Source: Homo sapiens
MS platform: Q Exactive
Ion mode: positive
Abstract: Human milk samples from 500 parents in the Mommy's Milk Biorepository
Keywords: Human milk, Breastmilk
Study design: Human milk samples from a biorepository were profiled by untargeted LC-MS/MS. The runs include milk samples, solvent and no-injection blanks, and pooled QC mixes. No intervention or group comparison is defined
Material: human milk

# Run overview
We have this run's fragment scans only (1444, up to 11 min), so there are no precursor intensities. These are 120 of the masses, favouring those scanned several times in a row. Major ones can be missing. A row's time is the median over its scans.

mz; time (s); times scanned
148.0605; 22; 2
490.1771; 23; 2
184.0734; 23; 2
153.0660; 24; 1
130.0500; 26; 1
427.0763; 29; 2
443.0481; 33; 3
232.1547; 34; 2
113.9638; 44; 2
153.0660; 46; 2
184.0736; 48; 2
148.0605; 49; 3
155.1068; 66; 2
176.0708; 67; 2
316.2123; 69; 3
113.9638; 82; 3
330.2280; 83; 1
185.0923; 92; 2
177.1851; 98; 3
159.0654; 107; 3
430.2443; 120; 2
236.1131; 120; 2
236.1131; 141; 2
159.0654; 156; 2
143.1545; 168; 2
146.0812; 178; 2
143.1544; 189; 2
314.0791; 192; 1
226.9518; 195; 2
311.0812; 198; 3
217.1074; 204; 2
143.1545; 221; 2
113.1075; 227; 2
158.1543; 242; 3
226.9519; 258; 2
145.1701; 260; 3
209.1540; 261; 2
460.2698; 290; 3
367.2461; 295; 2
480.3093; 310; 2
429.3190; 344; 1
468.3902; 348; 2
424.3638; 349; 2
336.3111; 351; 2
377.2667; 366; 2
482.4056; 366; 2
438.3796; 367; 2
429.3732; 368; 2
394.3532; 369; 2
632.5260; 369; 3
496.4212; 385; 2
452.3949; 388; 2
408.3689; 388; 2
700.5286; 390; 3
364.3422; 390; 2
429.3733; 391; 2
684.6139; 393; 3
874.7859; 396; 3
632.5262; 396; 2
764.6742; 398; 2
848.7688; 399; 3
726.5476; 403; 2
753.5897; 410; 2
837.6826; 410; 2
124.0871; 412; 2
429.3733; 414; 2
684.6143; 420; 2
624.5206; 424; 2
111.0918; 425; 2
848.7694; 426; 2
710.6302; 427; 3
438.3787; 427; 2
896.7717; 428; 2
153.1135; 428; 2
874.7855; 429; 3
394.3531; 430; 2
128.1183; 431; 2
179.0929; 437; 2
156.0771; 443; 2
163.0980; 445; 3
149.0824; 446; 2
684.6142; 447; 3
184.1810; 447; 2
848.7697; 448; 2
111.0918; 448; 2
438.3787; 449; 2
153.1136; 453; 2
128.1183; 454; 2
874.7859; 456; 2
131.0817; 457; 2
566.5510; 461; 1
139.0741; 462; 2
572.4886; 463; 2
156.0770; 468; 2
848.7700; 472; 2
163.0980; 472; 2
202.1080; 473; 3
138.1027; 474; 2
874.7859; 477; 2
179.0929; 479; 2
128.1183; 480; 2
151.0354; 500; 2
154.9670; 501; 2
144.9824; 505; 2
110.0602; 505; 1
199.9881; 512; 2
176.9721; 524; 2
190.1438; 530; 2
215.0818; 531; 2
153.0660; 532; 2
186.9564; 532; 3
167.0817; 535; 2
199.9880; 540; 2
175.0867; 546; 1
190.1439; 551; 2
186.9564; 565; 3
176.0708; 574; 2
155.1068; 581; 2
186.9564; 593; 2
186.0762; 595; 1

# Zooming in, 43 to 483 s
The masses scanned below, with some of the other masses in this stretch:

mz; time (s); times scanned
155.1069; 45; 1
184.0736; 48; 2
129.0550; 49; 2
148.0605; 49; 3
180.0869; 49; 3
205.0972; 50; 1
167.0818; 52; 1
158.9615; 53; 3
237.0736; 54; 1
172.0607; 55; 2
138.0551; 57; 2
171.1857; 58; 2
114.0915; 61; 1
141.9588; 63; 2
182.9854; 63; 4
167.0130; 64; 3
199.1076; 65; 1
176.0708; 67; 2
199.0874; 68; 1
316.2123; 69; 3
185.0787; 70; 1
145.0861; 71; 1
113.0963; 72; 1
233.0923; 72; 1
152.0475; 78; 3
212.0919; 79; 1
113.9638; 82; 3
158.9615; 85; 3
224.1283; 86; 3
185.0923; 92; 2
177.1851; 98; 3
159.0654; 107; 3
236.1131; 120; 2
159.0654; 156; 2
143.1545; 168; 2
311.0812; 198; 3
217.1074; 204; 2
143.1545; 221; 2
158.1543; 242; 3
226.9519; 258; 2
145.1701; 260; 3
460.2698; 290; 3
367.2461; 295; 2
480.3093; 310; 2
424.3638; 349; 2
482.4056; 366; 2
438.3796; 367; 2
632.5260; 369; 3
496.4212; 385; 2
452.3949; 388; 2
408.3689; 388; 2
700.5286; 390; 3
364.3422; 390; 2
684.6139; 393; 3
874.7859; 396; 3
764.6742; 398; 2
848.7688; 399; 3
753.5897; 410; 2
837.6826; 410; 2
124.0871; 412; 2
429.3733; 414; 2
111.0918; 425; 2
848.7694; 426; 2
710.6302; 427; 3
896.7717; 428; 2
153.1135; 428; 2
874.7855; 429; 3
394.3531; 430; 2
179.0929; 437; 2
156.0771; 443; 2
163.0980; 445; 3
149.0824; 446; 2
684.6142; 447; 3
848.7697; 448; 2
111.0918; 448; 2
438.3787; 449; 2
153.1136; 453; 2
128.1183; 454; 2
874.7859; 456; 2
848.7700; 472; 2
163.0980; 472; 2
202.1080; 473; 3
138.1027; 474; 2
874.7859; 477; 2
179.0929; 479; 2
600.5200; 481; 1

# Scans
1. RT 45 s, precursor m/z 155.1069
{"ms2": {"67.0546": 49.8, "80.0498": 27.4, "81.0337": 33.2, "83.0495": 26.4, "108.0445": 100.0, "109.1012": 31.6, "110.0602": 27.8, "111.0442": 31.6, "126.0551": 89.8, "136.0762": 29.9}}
Likely formula C9H14O2 ([M+H]+, ion C9H15O2+). Much of the strong signal is not assigned to this ion.

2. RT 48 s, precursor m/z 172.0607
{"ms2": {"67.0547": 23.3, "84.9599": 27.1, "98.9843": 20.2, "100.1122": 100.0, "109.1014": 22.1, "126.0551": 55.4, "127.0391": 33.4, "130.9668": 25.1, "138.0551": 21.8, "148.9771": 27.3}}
Composition C7H10NO4+; not identified further. This scan alone may not settle the call. Much of the strong signal is not assigned to this ion.

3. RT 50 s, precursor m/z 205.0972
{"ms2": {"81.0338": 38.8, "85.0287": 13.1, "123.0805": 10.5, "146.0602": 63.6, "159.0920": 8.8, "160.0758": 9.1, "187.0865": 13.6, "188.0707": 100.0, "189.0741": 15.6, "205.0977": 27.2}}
Tentatively Tryptophan, NC(Cc1c[nH]c2ccccc12)C(=O)O (C11H12N2O2, [M+H]+). Estimated probability 0.67.
Possible structures for C11H12N2O2 [M+H]+ (probability): Tryptophan, NC(Cc1c[nH]c2ccccc12)C(=O)O 0.67; other 0.33
Peak formulas, by exact mass: m/z 205.0977 C11H13N2O2+ precursor; m/z 188.0707 C11H10NO2+ (loss of NH3); m/z 187.0865 C11H11N2O+ (loss of H2O); m/z 160.0758 C10H10NO+ (loss of CH3NO); m/z 159.0920 C10H11N2+ (loss of CH2O2); m/z 146.0602 C9H8NO+ (loss of C2H5NO); m/z 123.0805 C8H11O+ (loss of C3H2N2O); m/z 85.0287 C4H5O2+ (loss of C7H8N2); m/z 81.0338 C5H5O+ (loss of C6H8N2O)

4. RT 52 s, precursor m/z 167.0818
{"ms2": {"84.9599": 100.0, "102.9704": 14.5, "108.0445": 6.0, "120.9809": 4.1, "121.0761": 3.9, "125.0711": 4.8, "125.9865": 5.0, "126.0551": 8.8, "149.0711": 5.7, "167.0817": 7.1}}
Likely formula C8H10N2O2 ([M+H]+, ion C8H11N2O2+). Much of the strong signal is not assigned to this ion.

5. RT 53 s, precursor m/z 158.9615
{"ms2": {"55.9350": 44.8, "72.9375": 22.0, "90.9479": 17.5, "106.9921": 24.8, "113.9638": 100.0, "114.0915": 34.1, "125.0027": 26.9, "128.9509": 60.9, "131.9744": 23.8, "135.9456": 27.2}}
Likely salt cluster ion. Estimated probability 0.80.

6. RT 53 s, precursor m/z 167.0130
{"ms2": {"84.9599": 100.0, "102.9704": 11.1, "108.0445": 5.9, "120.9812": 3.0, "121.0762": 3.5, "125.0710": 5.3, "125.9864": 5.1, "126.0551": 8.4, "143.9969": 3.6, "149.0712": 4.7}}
Likely calcium adduct ion: CaC5H7N2O2+. Estimated probability 0.65.

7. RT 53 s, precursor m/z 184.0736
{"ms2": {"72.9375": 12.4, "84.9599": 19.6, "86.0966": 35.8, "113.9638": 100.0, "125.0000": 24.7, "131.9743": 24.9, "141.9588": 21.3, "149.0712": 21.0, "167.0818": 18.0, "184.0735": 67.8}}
Composition C5H15NO4P+; not identified further. Much of the strong signal is not assigned to this ion.

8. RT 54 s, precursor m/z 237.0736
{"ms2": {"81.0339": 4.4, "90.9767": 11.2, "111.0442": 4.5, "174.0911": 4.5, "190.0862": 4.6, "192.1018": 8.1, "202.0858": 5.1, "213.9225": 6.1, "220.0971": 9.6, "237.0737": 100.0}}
Best ion formula, uncertain: C10H14NaO5+. This ion alone may not settle the call.

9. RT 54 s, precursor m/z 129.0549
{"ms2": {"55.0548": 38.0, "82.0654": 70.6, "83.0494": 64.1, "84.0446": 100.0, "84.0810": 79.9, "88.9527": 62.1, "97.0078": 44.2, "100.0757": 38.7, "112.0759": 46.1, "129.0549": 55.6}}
Precursor loses CH2O2 to 83.0494, C2H2O3 to 55.0548. Low-mass fragments fit 84.0446 C4H6NO+, 83.0494 C5H7O+. No confident formula. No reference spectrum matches.

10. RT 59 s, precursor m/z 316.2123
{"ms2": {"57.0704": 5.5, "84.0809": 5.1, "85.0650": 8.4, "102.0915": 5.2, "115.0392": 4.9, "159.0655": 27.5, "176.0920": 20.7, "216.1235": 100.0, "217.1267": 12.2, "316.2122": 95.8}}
Tentatively COC(=O)CCC(=O)OCCN1C(C)(C)CC(O)CC1(C)C (C16H29NO5, [M+H]+). Estimated probability 0.64.
Possible structures for C16H29NO5 [M+H]+ (probability): COC(=O)CCC(=O)OCCN1C(C)(C)CC(O)CC1(C)C 0.64; C=C(CC(=O)OC)OOCCN1C(C)(C)CC(O)CC1(C)C 0.06; COC(=O)CCC(=O)OCCN1C(C)(C)CCC(O)C1(C)C 0.03; other 0.27
Peak formulas, by exact mass: m/z 316.2122 C16H30NO5+ precursor; m/z 216.1235 C10H18NO4+ (loss of C6H12O); m/z 176.0920 C7H14NO4+ (loss of C9H16O); m/z 159.0655 C7H11O4+ (loss of C9H19NO); m/z 115.0392 C5H7O3+; m/z 102.0915 C5H12NO+; m/z 85.0650 C5H9O+; m/z 84.0809 C5H10N+; m/z 57.0704 C4H9+

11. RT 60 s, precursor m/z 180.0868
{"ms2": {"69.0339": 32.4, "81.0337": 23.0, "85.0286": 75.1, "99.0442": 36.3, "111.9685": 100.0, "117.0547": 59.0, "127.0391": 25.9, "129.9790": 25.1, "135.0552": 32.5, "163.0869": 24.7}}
Best ion formula, uncertain: C6H14NO5+.

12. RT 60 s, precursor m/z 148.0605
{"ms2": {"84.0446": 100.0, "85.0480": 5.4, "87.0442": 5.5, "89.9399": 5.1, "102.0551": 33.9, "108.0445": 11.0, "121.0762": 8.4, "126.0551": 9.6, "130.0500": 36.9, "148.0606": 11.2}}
[M+H]+ of C5H9NO4, probably glutamic acid, NC(CCC(=O)O)C(=O)O. Estimated probability 0.90. Class: Carboxylic acids and derivatives.
Possible structures for C5H9NO4 [M+H]+ (probability): glutamic acid, NC(CCC(=O)O)C(=O)O 0.90; other 0.10
Peak formulas, by exact mass: m/z 148.0606 C5H10NO4+ precursor; m/z 130.0500 C5H8NO3+ (loss of H2O); m/z 102.0551 C4H8NO2+ (loss of CH2O2); m/z 87.0442 C4H7O2+ (loss of CH3NO2); m/z 84.0446 C4H6NO+ (loss of CH2O2 + H2O)

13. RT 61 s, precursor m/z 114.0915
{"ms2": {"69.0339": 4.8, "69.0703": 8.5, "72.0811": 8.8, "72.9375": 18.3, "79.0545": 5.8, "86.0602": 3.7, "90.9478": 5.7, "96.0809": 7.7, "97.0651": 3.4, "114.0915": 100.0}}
Likely formula C6H11NO ([M+H]+, ion C6H12NO+). Estimated probability 0.80.
Possible structures for C6H11NO [M+H]+ (probability): Caprolactam, OC1=NCCCCC1 0.13; 3-iminohexan-2-one, CCCC(=N)C(C)=O 0.05; other 0.82
Peak formulas, by exact mass: m/z 114.0915 C6H12NO+ precursor; m/z 97.0651 C6H9O+ (loss of NH3); m/z 96.0809 C6H10N+ (loss of H2O); m/z 86.0602 C4H8NO+ (loss of C2H4); m/z 79.0545 C6H7+ (loss of H2O + NH3); m/z 72.0811 C4H10N+ (loss of C2H2O); m/z 69.0703 C5H9+ (loss of CH3NO); m/z 69.0339 C4H5O+ (loss of C2H7N)

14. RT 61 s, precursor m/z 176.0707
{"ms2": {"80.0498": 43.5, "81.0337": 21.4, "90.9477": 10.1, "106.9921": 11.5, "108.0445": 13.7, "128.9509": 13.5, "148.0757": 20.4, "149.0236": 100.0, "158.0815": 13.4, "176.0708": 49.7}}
Best ion formula, uncertain: C10H10NO2+.

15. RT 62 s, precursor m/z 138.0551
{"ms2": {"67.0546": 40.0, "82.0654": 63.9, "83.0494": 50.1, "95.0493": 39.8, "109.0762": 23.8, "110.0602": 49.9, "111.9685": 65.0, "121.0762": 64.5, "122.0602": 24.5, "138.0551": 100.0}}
Composition C7H8NO2+; not identified further. Estimated probability 0.99.
Peak formulas, by exact mass: m/z 138.0551 C7H8NO2+ precursor; m/z 110.0602 C6H8NO+ (loss of CO); m/z 95.0493 C6H7O+ (loss of HNCO); m/z 83.0494 C5H7O+ (loss of C2HNO); m/z 82.0654 C5H8N+ (loss of C2O2); m/z 67.0546 C5H7+ (loss of C2HNO2)

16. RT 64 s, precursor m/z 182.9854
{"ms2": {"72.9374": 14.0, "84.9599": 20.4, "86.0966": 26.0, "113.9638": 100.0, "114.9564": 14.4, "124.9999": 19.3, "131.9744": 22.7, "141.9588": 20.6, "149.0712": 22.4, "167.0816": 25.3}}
Likely iron adduct ion: FeC5H7N2O2+. Estimated probability 0.72.

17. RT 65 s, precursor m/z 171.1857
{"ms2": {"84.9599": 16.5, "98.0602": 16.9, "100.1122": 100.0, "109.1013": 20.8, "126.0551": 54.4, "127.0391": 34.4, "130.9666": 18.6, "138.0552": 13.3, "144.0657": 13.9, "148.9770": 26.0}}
Likely formula C10H22N2 ([M+H]+, ion C10H23N2+). Much of the strong signal is not assigned to this ion.

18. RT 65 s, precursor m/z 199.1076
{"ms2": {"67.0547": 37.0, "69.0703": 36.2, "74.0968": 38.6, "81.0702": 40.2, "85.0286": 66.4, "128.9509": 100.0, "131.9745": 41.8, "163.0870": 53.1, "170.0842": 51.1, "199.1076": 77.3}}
Precursor loses 2 H2O to 163.0870. Low-mass fragments fit 85.0286 C4H5O2+, 81.0702 C6H9+, 74.0968 C4H12N+, 69.0703 C5H9+, 67.0547 C5H7+. No confident formula. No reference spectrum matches.

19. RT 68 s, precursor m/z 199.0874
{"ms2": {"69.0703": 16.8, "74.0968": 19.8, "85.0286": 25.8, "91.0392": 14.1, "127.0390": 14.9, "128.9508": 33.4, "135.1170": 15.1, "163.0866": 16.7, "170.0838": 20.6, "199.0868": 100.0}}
Low-mass fragments fit 135.1170 C10H15+, 69.0703 C5H9+. No confident formula. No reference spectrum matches.

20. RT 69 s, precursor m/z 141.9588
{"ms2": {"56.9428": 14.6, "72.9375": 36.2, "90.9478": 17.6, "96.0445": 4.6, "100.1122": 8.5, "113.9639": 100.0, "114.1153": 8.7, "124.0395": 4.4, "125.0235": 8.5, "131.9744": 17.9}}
Likely inorganic or metal-containing ion. Estimated probability 0.80.

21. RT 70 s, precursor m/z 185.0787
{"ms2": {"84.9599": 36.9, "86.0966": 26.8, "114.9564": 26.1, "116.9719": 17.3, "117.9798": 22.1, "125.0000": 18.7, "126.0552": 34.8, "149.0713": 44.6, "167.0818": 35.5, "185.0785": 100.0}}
Low-mass fragments fit 126.0552 C6H8NO2+. No confident formula. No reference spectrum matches.

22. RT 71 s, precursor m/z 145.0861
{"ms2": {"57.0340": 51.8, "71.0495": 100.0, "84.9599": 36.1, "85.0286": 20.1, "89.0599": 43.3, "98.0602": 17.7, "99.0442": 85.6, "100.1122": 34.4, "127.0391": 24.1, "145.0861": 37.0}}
Likely formula C7H12O3 ([M+H]+, ion C7H13O3+). Estimated probability 0.76.
Peak formulas, by exact mass: m/z 145.0861 C7H13O3+ precursor; m/z 99.0442 C5H7O2+ (loss of C2H6O); m/z 89.0599 C4H9O2+ (loss of C3H4O); m/z 85.0286 C4H5O2+ (loss of C3H8O); m/z 71.0495 C4H7O+ (loss of C3H6O2); m/z 57.0340 C3H5O+ (loss of C4H8O2)

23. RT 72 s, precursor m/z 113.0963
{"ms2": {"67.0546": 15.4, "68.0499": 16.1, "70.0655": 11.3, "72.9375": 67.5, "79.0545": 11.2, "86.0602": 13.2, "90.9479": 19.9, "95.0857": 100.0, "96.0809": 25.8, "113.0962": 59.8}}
Precursor loses H2O to 95.0857, C2H6O to 67.0546. Low-mass fragments fit 95.0857 C7H11+, 70.0655 C4H8N+, 68.0499 C4H6N+, 67.0546 C5H7+. No confident formula. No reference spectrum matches.

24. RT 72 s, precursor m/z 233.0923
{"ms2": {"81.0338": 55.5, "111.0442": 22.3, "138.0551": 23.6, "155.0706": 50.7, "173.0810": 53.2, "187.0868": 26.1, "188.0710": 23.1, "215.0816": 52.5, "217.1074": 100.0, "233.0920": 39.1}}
Composition C12H13N2O3+; not identified further. Estimated probability 0.97.
Peak formulas, by exact mass: m/z 233.0920 C12H13N2O3+ precursor; m/z 215.0816 C12H11N2O2+ (loss of H2O); m/z 188.0710 C11H10NO2+ (loss of CH3NO); m/z 187.0868 C11H11N2O+ (loss of CH2O2); m/z 155.0706 C8H11O3+ (loss of C4H2N2); m/z 138.0551 C7H8NO2+ (loss of C5H5NO); m/z 111.0442 C6H7O2+ (loss of C6H6N2O); m/z 81.0338 C5H5O+ (loss of C7H8N2O2)

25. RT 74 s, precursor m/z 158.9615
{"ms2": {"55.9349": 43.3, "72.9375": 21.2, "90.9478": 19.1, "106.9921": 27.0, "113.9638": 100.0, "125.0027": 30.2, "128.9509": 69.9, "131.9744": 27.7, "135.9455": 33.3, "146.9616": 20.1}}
Likely salt cluster ion. Estimated probability 0.80.

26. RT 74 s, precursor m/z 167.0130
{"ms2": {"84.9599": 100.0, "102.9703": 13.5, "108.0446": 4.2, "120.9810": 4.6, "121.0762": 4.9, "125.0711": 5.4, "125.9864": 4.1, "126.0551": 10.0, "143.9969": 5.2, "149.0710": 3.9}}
Likely calcium adduct ion: CaC5H7N2O2+. Estimated probability 0.65.

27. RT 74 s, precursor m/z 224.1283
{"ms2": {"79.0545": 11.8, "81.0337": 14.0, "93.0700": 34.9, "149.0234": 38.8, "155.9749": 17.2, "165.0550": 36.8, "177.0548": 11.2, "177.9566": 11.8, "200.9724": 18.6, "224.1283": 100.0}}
Composition C12H18NO3+; not identified further. This scan alone may not settle the call. Estimated probability 0.98.
Peak formulas, by exact mass: m/z 224.1283 C12H18NO3+ precursor; m/z 165.0550 C9H9O3+ (loss of C3H9N); m/z 93.0700 C7H9+ (loss of C5H9NO3); m/z 81.0337 C5H5O+ (loss of C7H13NO2); m/z 79.0545 C6H7+ (loss of C6H11NO3)

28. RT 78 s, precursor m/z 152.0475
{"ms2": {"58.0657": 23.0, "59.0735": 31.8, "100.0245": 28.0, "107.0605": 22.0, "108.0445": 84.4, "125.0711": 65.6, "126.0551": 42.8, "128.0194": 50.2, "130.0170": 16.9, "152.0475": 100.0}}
Low-mass fragments fit 108.0445 C6H6NO+, 58.0657 C3H8N+. No confident formula. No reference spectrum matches.

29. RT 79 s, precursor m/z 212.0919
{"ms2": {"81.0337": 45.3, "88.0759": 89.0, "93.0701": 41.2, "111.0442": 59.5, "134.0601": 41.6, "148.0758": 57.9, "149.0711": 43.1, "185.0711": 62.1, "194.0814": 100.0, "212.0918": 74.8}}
Precursor loses H2O to 194.0814, CH2O2 + H2O to 148.0758. Low-mass fragments fit 111.0442 C6H7O2+, 93.0701 C7H9+, 88.0759 C4H10NO+, 81.0337 C5H5O+. No confident formula. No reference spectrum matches.

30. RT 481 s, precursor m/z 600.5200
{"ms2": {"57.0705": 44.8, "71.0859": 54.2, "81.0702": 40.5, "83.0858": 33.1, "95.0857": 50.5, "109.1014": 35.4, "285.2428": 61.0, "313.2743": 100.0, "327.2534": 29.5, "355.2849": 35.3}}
Lipid: TG 32:0 (C35H66O6, [M+NH4]+). Only the total of carbons and double bonds is known.
Peak formulas, by exact mass: m/z 355.2849 C21H39O4+; m/z 327.2534 C19H35O4+; m/z 313.2743 C19H37O3+; m/z 285.2428 C17H33O3+; m/z 109.1014 C8H13+; m/z 95.0857 C7H11+; m/z 83.0858 C6H11+; m/z 81.0702 C6H9+; m/z 71.0859 C5H11+; m/z 57.0705 C4H9+

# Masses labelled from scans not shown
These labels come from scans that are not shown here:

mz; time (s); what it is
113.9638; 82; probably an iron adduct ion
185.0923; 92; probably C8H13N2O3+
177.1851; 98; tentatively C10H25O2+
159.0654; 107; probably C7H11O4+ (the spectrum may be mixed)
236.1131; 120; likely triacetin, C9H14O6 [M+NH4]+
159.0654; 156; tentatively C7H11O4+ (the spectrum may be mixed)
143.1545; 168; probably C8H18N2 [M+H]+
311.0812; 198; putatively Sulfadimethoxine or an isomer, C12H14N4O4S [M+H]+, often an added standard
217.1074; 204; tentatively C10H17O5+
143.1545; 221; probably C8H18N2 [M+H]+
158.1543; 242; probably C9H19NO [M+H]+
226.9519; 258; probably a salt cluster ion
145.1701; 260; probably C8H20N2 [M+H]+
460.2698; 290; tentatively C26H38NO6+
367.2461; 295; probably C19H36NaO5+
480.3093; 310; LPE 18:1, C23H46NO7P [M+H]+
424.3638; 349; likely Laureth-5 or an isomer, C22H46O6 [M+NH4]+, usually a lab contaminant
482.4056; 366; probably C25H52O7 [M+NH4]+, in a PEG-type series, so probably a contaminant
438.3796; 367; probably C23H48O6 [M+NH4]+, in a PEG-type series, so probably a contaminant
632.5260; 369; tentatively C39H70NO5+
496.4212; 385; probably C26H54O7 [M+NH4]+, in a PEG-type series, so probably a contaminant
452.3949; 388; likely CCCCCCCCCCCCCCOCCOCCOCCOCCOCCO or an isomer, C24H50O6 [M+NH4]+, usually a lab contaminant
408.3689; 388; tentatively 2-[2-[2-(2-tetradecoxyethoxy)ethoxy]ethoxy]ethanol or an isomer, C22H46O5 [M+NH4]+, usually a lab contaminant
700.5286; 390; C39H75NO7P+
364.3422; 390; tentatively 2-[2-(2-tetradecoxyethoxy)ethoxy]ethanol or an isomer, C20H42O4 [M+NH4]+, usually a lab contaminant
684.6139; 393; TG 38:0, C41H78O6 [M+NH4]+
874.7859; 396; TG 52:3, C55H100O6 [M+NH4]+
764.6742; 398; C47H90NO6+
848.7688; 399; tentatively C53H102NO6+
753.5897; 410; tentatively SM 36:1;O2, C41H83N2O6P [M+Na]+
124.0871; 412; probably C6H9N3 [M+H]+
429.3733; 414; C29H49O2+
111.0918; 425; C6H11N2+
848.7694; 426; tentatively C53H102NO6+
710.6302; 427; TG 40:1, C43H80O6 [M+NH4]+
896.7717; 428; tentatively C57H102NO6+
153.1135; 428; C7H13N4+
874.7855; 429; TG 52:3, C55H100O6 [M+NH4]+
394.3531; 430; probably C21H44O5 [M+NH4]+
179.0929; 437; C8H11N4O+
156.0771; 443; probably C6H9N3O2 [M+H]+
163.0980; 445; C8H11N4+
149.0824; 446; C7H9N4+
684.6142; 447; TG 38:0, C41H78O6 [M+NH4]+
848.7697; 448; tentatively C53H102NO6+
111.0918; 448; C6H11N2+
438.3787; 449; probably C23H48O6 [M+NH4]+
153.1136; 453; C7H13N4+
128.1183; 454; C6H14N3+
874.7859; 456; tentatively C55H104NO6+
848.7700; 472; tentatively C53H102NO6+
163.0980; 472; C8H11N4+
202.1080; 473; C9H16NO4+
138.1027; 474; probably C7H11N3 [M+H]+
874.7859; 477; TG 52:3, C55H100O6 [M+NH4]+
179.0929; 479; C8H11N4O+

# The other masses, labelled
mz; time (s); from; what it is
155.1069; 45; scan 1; probably C9H14O2 [M+H]+ (the spectrum may be mixed)
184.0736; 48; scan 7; probably C5H15NO4P+ (the spectrum may be mixed)
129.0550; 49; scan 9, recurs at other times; unknown (perhaps background, or a peak's tail)
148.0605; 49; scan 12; likely glutamic acid, C5H9NO4 [M+H]+
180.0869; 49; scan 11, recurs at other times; tentatively C6H14NO5+ (perhaps background, or a peak's tail)
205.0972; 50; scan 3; tentatively Tryptophan, C11H12N2O2 [M+H]+
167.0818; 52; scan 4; probably C8H10N2O2 [M+H]+ (the spectrum may be mixed)
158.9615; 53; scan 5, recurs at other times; probably a salt cluster ion (perhaps background, or a peak's tail)
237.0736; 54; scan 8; tentatively C10H14NaO5+
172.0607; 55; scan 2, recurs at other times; probably C7H10NO4+ (the spectrum may be mixed) (perhaps background, or a peak's tail)
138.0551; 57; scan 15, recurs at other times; C7H8NO2+ (perhaps background, or a peak's tail)
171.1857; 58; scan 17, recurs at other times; probably C10H22N2 [M+H]+ (the spectrum may be mixed) (perhaps background, or a peak's tail)
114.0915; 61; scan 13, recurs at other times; probably C6H11NO [M+H]+ (perhaps background, or a peak's tail)
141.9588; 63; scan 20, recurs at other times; probably an inorganic or metal-containing ion (perhaps background, or a peak's tail)
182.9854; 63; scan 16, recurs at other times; probably an iron adduct ion (perhaps background, or a peak's tail)
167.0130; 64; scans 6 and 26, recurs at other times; probably a calcium adduct ion (perhaps background, or a peak's tail)
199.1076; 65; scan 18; unknown
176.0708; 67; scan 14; tentatively C10H10NO2+
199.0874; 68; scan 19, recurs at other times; unknown (perhaps background, or a peak's tail)
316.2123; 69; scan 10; tentatively COC(=O)CCC(=O)OCCN1C(C)(C)CC(O)CC1(C)C, C16H29NO5 [M+H]+, usually a lab contaminant
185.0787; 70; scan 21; unknown
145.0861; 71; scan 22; probably C7H12O3 [M+H]+
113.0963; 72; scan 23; unknown
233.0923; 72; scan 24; C12H13N2O3+
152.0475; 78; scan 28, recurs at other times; unknown (perhaps background, or a peak's tail)
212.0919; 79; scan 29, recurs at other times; unknown (perhaps background, or a peak's tail)
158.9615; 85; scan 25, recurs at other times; probably a salt cluster ion (perhaps background, or a peak's tail)
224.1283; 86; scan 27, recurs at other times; probably C12H18NO3+ (perhaps background, or a peak's tail)
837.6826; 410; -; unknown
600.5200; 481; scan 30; TG 32:0, C35H66O6 [M+NH4]+